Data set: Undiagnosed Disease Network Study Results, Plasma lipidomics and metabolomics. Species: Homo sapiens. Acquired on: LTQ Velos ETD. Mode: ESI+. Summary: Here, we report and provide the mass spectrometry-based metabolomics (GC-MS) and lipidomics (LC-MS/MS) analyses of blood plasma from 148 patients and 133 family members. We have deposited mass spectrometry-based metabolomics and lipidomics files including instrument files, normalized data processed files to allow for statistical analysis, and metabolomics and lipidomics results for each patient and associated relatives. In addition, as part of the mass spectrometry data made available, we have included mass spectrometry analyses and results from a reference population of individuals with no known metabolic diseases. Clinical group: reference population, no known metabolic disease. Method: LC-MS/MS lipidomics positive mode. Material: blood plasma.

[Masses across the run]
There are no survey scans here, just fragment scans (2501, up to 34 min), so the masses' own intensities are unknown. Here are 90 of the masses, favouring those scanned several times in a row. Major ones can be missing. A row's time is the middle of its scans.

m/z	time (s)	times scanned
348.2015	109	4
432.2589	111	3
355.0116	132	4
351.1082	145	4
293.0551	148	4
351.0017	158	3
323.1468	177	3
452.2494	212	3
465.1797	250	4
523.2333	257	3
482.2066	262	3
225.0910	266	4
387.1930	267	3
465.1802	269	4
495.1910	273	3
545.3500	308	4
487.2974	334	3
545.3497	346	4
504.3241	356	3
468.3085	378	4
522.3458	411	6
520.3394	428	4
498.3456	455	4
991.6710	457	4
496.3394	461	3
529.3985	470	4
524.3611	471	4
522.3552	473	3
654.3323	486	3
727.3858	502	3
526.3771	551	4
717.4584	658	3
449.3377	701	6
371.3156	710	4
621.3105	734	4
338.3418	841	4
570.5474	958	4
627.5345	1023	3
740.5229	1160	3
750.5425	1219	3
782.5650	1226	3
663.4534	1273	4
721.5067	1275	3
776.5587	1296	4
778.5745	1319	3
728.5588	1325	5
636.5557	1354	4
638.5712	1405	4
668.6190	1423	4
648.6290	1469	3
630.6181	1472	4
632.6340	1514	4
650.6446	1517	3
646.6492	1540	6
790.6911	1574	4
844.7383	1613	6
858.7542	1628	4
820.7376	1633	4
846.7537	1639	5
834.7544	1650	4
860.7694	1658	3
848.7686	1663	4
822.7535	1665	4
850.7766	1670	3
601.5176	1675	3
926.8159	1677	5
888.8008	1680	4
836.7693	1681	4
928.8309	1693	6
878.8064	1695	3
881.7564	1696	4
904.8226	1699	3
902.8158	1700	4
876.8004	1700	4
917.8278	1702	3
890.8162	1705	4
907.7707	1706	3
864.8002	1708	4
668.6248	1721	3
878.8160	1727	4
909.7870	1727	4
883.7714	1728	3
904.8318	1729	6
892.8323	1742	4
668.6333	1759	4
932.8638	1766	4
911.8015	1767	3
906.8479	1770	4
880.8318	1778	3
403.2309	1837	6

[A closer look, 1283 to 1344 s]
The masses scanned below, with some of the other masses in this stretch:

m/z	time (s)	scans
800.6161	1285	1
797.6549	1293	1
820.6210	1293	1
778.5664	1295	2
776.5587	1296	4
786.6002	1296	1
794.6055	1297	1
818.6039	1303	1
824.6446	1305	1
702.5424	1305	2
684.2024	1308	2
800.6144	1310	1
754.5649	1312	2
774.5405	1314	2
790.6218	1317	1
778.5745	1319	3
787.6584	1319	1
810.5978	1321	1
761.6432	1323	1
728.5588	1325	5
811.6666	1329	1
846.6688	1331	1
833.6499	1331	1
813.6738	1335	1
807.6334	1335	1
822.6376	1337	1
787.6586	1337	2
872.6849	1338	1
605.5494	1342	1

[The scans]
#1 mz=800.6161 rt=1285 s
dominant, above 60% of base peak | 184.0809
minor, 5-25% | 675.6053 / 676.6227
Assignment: Peaks explained: 676.6227 C43H82NO4+, 675.6053 C40H84O5P+. Best ion formula, uncertain: C45H87NO8P+.

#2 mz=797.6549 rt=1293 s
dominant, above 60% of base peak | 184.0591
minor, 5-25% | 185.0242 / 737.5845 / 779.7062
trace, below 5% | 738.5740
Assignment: Best ion formula, uncertain: C46H90N2O6P+. This scan alone may not settle the call.

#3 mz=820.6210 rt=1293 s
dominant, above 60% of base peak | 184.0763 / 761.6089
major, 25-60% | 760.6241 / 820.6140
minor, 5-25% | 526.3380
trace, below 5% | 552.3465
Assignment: Assigned ions: 552.3465 C30H51NO6P+, 184.0763 C12H10NO+. Likely formula C48H86NO7P ([M+H]+, ion C48H87NO7P+). Estimated probability 0.81. Class: Glycerophospholipids.

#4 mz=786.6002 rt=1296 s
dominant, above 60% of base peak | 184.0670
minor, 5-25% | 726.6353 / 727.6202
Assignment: Best ion formula, uncertain: C44H85NO8P+. Some main peaks are unassigned, so the spectrum may be mixed.

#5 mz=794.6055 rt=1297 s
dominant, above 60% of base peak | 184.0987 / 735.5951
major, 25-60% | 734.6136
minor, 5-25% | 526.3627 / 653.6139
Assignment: A weak lead: PC 38:3, C46H86NO8P, [M+H-H2O]+. Some main peaks are unassigned, so the spectrum may be mixed.

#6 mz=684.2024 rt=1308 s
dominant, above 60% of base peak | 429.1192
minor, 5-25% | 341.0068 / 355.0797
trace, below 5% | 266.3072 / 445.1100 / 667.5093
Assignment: Likely siloxane background ion. This scan alone may not settle the call. Estimated probability 0.93.

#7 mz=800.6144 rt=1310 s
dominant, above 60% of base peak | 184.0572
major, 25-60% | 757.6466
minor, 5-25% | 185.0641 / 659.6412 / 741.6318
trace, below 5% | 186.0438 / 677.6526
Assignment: Best ion formula, uncertain: C45H87NO8P+.

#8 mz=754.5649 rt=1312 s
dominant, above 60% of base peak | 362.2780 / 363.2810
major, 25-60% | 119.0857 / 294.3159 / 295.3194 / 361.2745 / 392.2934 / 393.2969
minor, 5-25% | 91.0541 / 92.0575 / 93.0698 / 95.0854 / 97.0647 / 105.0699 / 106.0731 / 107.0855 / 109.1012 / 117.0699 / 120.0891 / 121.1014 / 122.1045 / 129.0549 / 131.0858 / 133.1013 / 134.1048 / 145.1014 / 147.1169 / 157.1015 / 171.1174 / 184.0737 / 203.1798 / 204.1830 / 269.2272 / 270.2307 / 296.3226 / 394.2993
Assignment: Fragments with one fitting formula: 133.1013 C10H13+, 129.0549 C6H9O3+, 121.1014 C9H13+, 119.0857 C9H11+, 91.0541 C7H7+. Possible markers: 91.0541 (benzyl or tropylium). No confident formula. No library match.

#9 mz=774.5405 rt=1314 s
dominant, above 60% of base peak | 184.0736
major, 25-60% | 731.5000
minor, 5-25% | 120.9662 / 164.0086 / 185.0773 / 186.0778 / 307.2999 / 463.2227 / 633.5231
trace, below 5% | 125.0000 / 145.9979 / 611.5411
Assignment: Neutral losses: C2H8NO4P to 633.5231. Best ion formula, uncertain: C43H78NNaO7P+. Estimated probability 0.76. Class: Glycerophospholipids. This scan alone may not settle the call.

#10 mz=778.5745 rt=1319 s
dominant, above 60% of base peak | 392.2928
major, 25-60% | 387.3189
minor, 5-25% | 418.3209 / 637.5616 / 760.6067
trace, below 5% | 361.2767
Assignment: Probably PE O-40:6, C45H80NO7P, as [M+H]+. Estimated probability 0.80.

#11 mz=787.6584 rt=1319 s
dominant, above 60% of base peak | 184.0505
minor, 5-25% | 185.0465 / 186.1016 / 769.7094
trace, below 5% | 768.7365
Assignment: Best ion formula, uncertain: C45H90N2O6P+. The selected precursor is its M+2 isotope peak. Estimated probability 0.51.

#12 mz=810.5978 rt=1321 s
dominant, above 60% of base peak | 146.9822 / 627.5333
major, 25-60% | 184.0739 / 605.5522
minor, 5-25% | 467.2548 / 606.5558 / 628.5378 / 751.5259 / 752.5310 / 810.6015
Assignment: Neutral losses: C3H9N to 751.5259. Ion formula C44H86NNaO8P+; adduct and structure open. This scan alone may not settle the call. Estimated probability 0.92.

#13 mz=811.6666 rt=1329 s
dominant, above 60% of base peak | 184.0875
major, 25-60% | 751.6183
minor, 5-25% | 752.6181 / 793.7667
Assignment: Likely formula C47H91N2O6P ([M+H]+, ion C47H92N2O6P+). This scan alone may not settle the call. Estimated probability 0.75.

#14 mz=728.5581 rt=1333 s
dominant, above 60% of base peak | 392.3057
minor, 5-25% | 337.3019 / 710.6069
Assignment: Best ion formula, uncertain: C41H79NO7P+. Estimated probability 0.73.

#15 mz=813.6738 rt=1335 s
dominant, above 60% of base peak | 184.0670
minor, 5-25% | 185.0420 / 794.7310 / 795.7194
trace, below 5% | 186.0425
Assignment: Best ion formula, uncertain: C47H92N2O6P+. The selected precursor is its M+2 isotope peak.

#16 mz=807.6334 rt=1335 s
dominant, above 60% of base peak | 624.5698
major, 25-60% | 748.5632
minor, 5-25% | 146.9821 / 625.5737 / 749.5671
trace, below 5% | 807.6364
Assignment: Fragments: 748.5632 C42H80NNaO6P+, 146.9821 C2H5NaO4P+. A weak lead: SM 40:2;O2, C45H89N2O6P, [M+Na]+. Estimated probability 0.50.

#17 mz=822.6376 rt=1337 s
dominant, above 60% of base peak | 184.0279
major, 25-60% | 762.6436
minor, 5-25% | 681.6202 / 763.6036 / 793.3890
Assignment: Best ion formula, uncertain: C48H89NO7P+. Estimated probability 0.63.

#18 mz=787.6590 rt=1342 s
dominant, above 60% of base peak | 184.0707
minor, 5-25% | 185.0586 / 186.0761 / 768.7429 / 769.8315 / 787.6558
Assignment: Best ion formula, uncertain: C45H90N2O6P+. The selected precursor is its M+2 isotope peak.

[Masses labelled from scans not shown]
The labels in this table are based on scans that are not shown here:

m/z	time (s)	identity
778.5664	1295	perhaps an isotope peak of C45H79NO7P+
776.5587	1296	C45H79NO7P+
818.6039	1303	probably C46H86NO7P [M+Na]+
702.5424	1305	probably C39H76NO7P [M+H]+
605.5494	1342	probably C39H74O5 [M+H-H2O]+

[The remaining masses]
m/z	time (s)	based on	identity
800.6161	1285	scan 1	tentatively C45H87NO8P+
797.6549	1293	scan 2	tentatively C46H90N2O6P+
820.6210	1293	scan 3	probably C48H86NO7P [M+H]+
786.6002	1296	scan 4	tentatively C44H85NO8P+ (the spectrum may be mixed)
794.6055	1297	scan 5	tentatively PC 38:3, C46H86NO8P [M+H-H2O]+ (the spectrum may be mixed)
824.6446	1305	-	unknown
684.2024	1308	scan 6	probably a siloxane background ion
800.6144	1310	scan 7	tentatively C45H87NO8P+
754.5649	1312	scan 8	unknown
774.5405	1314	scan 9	tentatively C43H78NNaO7P+
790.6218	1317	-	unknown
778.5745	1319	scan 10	likely PE O-40:6, C45H80NO7P [M+H]+
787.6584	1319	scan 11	perhaps an isotope peak of C45H90N2O6P+
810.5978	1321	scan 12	probably C44H86NNaO8P+
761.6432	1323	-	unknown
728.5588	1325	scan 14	tentatively C41H79NO7P+
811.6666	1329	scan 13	probably C47H91N2O6P [M+H]+
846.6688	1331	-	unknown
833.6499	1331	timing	probably [M+Na]+ of the molecule that gives 811.6666 (C47H91N2O6P)
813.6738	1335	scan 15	perhaps an isotope peak of C47H92N2O6P+
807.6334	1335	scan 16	tentatively SM 40:2;O2, C45H89N2O6P [M+Na]+
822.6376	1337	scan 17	tentatively C48H89NO7P+
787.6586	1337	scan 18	perhaps an isotope peak of C45H90N2O6P+
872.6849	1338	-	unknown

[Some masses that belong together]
- At 1329 s, 2 masses probably come from one molecule, C47H91N2O6P: 811.6666 [M+H]+ and 833.6499 [M+Na]+.